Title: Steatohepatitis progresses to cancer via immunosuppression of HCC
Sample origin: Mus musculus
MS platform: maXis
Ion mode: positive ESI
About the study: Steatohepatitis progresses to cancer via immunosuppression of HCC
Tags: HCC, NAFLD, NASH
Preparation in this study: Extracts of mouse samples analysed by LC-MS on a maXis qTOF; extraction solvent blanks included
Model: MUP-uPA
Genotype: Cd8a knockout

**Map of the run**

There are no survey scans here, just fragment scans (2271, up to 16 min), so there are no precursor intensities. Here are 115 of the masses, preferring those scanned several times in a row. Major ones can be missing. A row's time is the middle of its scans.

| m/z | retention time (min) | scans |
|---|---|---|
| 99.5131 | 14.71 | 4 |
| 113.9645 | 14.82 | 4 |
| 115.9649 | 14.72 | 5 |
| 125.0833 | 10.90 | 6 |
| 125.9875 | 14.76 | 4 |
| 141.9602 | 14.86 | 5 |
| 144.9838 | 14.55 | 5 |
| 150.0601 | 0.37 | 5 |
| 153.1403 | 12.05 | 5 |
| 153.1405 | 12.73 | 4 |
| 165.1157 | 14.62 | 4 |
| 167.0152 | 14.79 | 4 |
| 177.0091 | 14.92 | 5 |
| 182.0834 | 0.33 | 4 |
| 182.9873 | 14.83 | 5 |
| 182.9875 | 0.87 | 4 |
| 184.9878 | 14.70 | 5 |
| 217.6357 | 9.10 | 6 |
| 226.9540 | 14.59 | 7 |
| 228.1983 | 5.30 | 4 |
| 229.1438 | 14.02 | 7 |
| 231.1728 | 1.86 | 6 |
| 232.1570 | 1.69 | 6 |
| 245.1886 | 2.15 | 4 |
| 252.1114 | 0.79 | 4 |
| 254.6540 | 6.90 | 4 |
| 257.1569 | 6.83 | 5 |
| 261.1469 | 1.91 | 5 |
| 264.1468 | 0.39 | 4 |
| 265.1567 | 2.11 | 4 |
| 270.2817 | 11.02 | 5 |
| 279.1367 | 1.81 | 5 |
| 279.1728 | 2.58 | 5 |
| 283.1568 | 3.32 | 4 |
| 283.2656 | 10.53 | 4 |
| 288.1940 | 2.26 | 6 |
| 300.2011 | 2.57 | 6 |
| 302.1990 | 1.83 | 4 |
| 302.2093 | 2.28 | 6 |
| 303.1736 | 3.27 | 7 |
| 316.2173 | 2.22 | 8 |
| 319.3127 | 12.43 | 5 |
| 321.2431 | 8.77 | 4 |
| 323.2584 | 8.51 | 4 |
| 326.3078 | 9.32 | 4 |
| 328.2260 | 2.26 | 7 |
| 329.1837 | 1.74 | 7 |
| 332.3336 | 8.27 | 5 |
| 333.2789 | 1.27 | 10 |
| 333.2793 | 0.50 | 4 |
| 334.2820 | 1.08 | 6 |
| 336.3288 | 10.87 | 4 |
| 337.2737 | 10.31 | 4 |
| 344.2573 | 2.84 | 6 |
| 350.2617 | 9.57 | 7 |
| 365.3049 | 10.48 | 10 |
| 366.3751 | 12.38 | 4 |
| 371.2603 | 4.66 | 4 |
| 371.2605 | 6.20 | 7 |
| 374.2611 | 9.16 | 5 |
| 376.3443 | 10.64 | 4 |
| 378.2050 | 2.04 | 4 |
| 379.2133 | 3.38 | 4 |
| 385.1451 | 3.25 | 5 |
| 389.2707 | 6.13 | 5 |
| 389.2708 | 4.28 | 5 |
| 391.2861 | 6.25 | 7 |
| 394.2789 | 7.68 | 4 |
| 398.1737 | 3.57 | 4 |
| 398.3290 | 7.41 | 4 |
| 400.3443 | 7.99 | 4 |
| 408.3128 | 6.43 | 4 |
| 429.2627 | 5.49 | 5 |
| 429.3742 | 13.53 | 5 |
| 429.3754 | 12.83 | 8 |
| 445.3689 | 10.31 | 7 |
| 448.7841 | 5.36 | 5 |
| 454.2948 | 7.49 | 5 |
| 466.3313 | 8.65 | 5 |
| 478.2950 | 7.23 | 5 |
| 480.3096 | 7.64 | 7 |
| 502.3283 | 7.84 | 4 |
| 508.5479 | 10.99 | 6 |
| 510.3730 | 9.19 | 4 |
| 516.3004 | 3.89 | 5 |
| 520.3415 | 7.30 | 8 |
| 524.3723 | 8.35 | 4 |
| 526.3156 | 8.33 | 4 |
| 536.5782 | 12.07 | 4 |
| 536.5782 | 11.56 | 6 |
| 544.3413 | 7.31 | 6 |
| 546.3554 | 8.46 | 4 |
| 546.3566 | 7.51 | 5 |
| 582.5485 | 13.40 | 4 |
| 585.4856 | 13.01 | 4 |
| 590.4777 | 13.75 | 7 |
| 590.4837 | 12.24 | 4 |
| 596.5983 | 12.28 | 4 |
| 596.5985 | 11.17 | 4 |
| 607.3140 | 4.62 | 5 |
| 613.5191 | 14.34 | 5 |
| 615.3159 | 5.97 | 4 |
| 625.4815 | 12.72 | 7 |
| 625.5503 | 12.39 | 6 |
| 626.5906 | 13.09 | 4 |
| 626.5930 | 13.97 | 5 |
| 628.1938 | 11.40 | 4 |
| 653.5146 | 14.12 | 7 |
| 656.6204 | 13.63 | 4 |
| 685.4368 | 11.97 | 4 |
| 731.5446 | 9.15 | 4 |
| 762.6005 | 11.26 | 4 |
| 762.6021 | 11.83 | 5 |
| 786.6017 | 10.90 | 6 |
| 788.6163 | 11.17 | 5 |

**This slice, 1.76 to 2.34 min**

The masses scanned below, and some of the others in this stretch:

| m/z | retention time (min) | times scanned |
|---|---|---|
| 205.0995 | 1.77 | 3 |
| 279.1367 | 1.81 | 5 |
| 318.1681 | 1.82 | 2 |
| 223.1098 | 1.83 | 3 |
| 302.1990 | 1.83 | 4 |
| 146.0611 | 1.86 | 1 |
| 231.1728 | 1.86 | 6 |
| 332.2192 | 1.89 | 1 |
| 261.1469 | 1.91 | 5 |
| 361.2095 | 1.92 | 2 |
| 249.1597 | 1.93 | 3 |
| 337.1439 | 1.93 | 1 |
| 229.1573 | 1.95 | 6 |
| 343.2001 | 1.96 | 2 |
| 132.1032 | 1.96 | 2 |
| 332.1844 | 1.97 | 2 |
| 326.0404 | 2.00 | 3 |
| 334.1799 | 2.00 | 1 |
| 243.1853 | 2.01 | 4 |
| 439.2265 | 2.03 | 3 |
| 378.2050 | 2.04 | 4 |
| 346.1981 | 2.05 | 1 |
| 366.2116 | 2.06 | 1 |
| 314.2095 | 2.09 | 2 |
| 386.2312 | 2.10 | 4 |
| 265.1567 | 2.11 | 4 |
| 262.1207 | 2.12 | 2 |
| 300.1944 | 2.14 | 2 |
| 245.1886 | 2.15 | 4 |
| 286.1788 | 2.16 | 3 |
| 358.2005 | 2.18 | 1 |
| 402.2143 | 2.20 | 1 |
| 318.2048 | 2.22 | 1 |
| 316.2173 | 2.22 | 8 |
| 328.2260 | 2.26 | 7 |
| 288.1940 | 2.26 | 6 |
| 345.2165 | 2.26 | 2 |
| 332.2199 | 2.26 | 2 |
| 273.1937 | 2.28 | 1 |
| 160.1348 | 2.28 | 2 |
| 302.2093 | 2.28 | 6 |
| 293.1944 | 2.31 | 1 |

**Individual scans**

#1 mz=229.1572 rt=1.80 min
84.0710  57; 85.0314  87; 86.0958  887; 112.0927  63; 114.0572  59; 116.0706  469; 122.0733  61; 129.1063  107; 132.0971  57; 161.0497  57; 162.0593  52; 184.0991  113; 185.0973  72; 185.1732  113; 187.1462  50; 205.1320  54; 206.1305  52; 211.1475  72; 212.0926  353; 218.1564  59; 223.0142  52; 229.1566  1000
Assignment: Likely formula C11H20N2O3 ([M+H]+, ion C11H21N2O3+). Likely class: Carboxylic acids and derivatives. This scan alone may not settle the call.
Chance of each structure for C11H20N2O3 [M+H]+: H-Ile-Pro-OH, CCC(C)C(N)C(=O)N1CCCC1C(=O)O, p=9%; Leucylproline, CC(C)CC(N)C(=O)N1CCCC1C(=O)O, p=5%; other, p=86%
Peaks: 229.1566 C11H21N2O3+ precursor; 116.0706 C5H10NO2+; 86.0958 C5H12N+

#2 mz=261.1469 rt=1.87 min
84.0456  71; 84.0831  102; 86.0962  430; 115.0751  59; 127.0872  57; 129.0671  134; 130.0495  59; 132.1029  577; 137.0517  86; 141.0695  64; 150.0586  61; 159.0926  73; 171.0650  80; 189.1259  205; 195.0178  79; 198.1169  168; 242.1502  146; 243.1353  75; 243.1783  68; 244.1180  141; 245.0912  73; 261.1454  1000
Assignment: Tentatively gamma-Glutamylleucine, CC(C)CC(NC(=O)CCC(N)C(=O)O)C(=O)O or a related isomer (C11H20N2O5, [M+H]+). Likely class: Carboxylic acids and derivatives.
Chance of each structure for C11H20N2O5 [M+H]+: gamma-Glutamylleucine, CC(C)CC(NC(=O)CCC(N)C(=O)O)C(=O)O, p=42%; gamma-Glu-Ile, CCC(C)C(NC(=O)CCC(N)C(=O)O)C(=O)O, p=25%; 2-[[(4S)-4-amino-4-carboxybutanoyl]amino]hexanoic acid, CCCCC(NC(=O)CCC(N)C(=O)O)C(=O)O, p=5%; other, p=28%
Peaks: 261.1454 C11H21N2O5+ precursor; 244.1180 C11H18NO5+ (NH3 lost); 243.1353 C11H19N2O4+ (H2O lost); 171.0650 C8H11O4+ (C3H10N2O lost); 159.0926 C10H11N2+; 132.1029 C6H14NO2+; 130.0495 C5H8NO3+; 129.0671 C5H9N2O2+; 127.0872 C6H11N2O+; 115.0751 C6H11O2+; 86.0962 C5H12N+; 84.0456 C4H6NO+

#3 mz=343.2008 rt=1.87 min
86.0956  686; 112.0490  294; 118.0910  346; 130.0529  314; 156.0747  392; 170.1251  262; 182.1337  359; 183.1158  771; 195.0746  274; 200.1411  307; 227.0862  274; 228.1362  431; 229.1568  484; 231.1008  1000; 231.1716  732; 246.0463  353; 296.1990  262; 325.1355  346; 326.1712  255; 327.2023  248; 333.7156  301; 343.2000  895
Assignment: Best ion formula, uncertain: C15H27N4O5+. This scan alone may not settle the call.
Peaks: 343.2000 C15H27N4O5+ precursor; 326.1712 C15H24N3O5+ (NH3 lost); 231.1716 C11H23N2O3+; 195.0746 C9H11N2O3+; 112.0490 C4H6N3O+; 86.0956 C5H12N+

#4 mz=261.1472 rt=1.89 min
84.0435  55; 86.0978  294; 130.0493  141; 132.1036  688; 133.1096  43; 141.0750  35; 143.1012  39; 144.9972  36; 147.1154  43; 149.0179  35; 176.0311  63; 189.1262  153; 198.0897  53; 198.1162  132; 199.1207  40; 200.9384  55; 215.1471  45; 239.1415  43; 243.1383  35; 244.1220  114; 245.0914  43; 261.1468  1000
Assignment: Ion formula C11H21N2O5+; adduct and structure open.

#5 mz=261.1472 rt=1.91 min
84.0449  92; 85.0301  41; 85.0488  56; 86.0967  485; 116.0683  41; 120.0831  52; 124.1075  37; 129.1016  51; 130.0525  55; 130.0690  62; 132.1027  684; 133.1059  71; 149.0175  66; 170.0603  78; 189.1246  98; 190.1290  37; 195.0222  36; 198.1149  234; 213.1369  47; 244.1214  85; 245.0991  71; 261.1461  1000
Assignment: Tentatively gamma-Glutamylleucine, CC(C)CC(NC(=O)CCC(N)C(=O)O)C(=O)O or a related isomer (C11H20N2O5, [M+H]+). Likely class: Carboxylic acids and derivatives.
Peaks: 261.1461 C11H21N2O5+ precursor; 189.1246 C8H17N2O3+ (C3H4O2 lost); 149.0175 C3H5N2O5+; 132.1027 C6H14NO2+; 129.1016 C6H13N2O+; 86.0967 C5H12N+; 84.0449 C4H6NO+

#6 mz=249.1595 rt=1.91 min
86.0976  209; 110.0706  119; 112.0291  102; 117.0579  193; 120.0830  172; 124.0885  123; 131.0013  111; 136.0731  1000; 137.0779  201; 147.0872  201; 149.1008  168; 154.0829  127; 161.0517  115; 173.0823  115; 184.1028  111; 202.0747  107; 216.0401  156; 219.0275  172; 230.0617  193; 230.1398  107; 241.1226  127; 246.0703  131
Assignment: Best ion formula, uncertain: C12H22N2NaO2+. This scan alone may not settle the call.

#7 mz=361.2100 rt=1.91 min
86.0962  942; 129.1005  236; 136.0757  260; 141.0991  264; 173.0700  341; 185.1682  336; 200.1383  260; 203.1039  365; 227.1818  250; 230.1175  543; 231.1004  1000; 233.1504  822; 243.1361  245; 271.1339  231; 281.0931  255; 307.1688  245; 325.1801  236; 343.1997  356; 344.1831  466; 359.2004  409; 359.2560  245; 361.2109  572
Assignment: Best ion formula, uncertain: C15H29N4O6+. The call may need more than this one scan.
Chance of each structure for C15H28N4O6 [M+H]+: Thr-Gln-Leu, CC(C)CC(NC(=O)C(CCC(N)=O)NC(=O)C(N)C(C)O)C(=O)O, p=8%; Thr-Gln-Ile, CCC(C)C(NC(=O)C(CCC(N)=O)NC(=O)C(N)C(C)O)C(=O)O, p=4%; other, p=88%
Peaks: 361.2109 C15H29N4O6+ precursor; 344.1831 C15H26N3O6+ (NH3 lost); 343.1997 C15H27N4O5+ (H2O lost); 233.1504 C10H21N2O4+; 230.1175 C14H16NO2+; 203.1039 C8H15N2O4+; 200.1383 C9H18N3O2+; 173.0700 C10H9N2O+; 136.0757 C8H10NO+; 129.1005 C6H13N2O+; 86.0962 C5H12N+

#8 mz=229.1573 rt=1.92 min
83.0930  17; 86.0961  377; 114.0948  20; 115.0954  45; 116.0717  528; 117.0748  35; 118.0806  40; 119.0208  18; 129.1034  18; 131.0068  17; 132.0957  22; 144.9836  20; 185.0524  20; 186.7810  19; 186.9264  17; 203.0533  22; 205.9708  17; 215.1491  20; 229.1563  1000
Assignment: Best ion formula, uncertain: C11H21N2O3+. Likely class: Carboxylic acids and derivatives.
Chance of each structure for C11H20N2O3 [M+H]+: H-Ile-Pro-OH, CCC(C)C(N)C(=O)N1CCCC1C(=O)O, p=15%; Leucylproline, CC(C)CC(N)C(=O)N1CCCC1C(=O)O, p=7%; other, p=78%
Peaks: 229.1563 C11H21N2O3+ precursor; 116.0717 C5H10NO2+; 86.0961 C5H12N+

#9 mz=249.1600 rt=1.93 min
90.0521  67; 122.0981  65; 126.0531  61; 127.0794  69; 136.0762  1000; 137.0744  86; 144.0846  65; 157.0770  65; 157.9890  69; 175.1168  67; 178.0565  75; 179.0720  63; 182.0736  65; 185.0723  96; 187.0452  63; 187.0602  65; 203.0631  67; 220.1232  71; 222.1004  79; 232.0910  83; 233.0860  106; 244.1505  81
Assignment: Best ion formula, uncertain: C14H21N2O2+.
Peaks: 136.0762 C8H10NO+; 126.0531 C6H8NO2+

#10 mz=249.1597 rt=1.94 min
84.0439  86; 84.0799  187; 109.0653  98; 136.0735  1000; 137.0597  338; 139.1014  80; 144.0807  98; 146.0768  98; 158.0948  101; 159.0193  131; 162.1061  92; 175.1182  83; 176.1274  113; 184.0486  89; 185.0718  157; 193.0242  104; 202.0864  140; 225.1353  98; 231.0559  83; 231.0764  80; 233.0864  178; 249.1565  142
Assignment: Losses from the precursor: C3H9NO2 to 158.0948. Fragments with one fitting formula: 84.0799 C5H10N+. Often a marker: 84.0799 (lysine or pipecolate immonium); isomers are possible.

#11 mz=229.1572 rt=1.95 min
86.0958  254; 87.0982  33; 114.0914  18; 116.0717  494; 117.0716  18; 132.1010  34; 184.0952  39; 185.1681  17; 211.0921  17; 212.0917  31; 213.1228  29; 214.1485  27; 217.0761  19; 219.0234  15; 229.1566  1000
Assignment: Likely formula C11H20N2O3 ([M+H]+, ion C11H21N2O3+). Likely class: Carboxylic acids and derivatives.
Chance of each structure for C11H20N2O3 [M+H]+: H-Ile-Pro-OH, CCC(C)C(N)C(=O)N1CCCC1C(=O)O, p=14%; Leucylproline, CC(C)CC(N)C(=O)N1CCCC1C(=O)O, p=10%; other, p=76%
Peaks: 229.1566 C11H21N2O3+ precursor; 213.1228 C10H17N2O3+ (CH4 lost); 184.0952 C9H14NO3+ (C2H7N lost); 132.1010 C6H14NO2+ (C5H7NO lost); 116.0717 C5H10NO2+; 86.0958 C5H12N+

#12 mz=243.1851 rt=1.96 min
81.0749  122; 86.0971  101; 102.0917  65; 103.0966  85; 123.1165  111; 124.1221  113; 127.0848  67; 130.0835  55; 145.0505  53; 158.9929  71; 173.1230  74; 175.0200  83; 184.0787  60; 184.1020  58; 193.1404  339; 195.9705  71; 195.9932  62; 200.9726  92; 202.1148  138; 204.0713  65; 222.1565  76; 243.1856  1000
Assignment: Fragments with one fitting formula: 86.0971 C5H12N+. Often a marker: 86.0971 (leucine or isoleucine immonium); isomers are possible.

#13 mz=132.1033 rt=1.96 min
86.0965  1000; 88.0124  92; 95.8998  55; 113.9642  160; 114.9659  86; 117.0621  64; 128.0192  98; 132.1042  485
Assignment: Likely formula C6H13NO2 ([M+H]+, ion C6H14NO2+). Likely class: Carboxylic acids and derivatives. This scan alone may not settle the call.
Chance of each structure for C6H13NO2 [M+H]+: Leucine, CC(C)CC(N)C(=O)O, p=31%; other, p=69%
Peaks: 86.0965 C5H12N+ (CH2O2 lost)

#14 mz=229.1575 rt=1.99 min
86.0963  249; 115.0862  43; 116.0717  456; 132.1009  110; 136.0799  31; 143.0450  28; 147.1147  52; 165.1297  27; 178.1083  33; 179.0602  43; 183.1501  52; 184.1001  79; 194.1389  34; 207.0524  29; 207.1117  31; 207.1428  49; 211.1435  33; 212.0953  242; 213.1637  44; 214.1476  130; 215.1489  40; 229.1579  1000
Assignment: Losses from the precursor: C2H7N to 184.1001, CH2O2 to 183.1501. Fragments with one fitting formula: 116.0717 C5H10NO2+.

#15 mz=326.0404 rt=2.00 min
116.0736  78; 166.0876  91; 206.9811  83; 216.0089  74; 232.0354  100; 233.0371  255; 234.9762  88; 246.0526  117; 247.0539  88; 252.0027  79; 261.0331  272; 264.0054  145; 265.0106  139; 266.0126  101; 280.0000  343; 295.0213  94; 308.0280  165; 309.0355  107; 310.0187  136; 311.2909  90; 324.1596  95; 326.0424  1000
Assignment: Losses from the precursor: H2O to 308.0280, C3H9NO2 to 234.9762.

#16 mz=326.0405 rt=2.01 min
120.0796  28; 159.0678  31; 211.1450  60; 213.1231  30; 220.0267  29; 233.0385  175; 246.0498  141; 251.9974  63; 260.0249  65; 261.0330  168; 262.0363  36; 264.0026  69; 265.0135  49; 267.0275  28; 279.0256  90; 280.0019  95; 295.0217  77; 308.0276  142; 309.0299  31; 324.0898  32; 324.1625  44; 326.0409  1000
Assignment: [M+H]+ of C11H11N5O3S2, probably Urothion, CSc1c(C(O)CO)sc2nc3nc(N)[nH]c(=O)c3nc12.

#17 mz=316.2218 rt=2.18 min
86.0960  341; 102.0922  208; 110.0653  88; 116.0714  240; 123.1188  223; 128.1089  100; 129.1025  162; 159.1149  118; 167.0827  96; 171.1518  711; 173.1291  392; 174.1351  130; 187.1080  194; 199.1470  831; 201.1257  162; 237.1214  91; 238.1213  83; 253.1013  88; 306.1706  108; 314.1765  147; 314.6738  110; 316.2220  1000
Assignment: Best ion formula, uncertain: C15H30N3O4+. This scan alone may not settle the call.

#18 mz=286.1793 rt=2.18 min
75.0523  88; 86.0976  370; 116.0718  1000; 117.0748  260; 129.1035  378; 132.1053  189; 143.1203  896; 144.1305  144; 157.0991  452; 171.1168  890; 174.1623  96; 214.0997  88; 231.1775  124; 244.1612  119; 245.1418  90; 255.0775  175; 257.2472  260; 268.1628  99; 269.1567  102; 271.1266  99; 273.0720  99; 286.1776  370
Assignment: Best ion formula, uncertain: C13H24N3O4+. This scan alone may not settle the call. Some main peaks are unassigned, so the spectrum may be mixed.

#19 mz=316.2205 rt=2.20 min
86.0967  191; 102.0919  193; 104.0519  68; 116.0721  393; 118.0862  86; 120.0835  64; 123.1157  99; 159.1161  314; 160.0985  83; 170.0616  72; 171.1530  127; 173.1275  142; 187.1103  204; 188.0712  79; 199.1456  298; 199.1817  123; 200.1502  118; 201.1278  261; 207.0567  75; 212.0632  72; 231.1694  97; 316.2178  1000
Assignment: Fragments with one fitting formula: 118.0862 C5H12NO2+, 116.0721 C5H10NO2+, 86.0967 C5H12N+. Often a marker: 86.0967 (leucine or isoleucine immonium); isomers are possible.

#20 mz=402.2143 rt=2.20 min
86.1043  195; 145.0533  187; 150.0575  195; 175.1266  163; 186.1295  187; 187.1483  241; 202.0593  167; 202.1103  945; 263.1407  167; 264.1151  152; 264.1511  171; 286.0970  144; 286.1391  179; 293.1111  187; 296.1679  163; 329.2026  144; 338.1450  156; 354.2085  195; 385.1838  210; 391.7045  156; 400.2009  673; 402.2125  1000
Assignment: Best ion formula, uncertain: C20H28N5O4+. Another ion of the same compound would help confirm this.
Peaks: 402.2125 C20H28N5O4+ precursor; 385.1838 C20H25N4O4+ (NH3 lost); 264.1511 C17H18N3+; 202.0593 C10H8N3O2+; 187.1483 C14H19+; 186.1295 C13H16N+

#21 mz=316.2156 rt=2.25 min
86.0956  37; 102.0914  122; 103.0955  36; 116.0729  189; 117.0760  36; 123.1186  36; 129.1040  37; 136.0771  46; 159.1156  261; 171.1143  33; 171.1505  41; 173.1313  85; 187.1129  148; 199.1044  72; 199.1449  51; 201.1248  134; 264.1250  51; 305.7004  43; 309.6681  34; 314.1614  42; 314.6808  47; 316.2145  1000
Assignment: Best ion formula, uncertain: C16H30NO5+. This scan alone may not settle the call.

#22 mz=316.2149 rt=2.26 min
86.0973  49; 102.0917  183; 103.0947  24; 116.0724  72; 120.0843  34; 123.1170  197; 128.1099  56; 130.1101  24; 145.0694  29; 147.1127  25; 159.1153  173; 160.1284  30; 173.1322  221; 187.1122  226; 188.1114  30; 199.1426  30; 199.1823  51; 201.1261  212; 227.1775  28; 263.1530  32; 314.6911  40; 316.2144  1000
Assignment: Best ion formula, uncertain: C16H30NO5+. This scan alone may not settle the call.
Chance of each structure for C16H29NO5 [M+H]+: COC(=O)CCC(=O)OCCN1C(C)(C)CC(O)CC1(C)C, p=24%; C=C(CC(=O)OC)OOCCN1C(C)(C)CC(O)CC1(C)C, p=10%; other, p=66%
Peaks: 316.2144 C16H30NO5+ precursor; 201.1261 C14H17O+; 187.1122 C13H15O+; 173.1322 C13H17+; 159.1153 C12H15+; 123.1170 C9H15+; 102.0917 C5H12NO+; 86.0973 C5H12N+

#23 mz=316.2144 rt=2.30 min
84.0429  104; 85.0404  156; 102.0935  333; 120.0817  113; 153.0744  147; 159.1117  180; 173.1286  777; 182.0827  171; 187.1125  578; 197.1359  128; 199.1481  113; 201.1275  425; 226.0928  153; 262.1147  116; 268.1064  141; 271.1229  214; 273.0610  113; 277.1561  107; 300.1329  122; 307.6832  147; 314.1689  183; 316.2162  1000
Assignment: Fragments with one fitting formula: 85.0404 C3H5N2O+.

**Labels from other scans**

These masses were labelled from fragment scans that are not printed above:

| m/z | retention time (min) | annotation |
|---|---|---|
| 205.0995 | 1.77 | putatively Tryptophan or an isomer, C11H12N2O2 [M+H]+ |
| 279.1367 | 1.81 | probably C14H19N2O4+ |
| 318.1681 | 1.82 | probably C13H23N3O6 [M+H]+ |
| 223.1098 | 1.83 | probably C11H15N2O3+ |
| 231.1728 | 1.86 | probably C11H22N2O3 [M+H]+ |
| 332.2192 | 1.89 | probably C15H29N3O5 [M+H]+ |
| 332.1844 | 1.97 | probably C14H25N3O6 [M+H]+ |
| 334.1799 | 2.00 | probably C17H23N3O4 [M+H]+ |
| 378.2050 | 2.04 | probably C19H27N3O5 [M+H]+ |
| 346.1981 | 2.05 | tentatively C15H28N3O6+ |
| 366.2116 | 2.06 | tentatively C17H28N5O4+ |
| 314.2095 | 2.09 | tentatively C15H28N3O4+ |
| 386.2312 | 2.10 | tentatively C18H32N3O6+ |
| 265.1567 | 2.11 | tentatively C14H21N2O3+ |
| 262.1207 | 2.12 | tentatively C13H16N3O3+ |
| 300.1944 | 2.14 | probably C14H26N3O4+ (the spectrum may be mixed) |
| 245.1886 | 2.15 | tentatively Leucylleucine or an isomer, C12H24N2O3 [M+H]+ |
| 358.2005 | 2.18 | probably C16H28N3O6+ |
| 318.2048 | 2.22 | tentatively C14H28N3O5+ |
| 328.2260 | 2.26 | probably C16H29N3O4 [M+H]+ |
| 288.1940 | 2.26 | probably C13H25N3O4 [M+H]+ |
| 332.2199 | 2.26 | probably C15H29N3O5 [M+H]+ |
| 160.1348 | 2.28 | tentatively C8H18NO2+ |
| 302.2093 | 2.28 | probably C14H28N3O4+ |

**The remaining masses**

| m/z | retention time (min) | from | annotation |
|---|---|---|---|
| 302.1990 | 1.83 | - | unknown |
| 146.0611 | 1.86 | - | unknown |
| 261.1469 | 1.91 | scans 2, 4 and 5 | tentatively gamma-Glutamylleucine or an isomer, C11H20N2O5 [M+H]+ |
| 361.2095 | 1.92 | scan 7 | tentatively C15H29N4O6+ |
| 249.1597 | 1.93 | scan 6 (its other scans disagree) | tentatively C12H22N2NaO2+ |
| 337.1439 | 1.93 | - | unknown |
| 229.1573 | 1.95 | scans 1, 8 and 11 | probably C11H20N2O3 [M+H]+ |
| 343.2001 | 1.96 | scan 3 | tentatively C15H27N4O5+ |
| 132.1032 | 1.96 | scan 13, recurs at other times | probably C6H13NO2 [M+H]+ (perhaps background, or a peak's tail) |
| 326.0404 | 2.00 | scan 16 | likely Urothion, C11H11N5O3S2 [M+H]+ |
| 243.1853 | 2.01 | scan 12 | unknown |
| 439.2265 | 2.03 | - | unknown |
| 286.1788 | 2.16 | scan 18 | tentatively C13H24N3O4+ (the spectrum may be mixed) |
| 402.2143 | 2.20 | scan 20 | tentatively C20H28N5O4+ |
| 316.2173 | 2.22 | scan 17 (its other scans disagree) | tentatively C15H30N3O4+ |
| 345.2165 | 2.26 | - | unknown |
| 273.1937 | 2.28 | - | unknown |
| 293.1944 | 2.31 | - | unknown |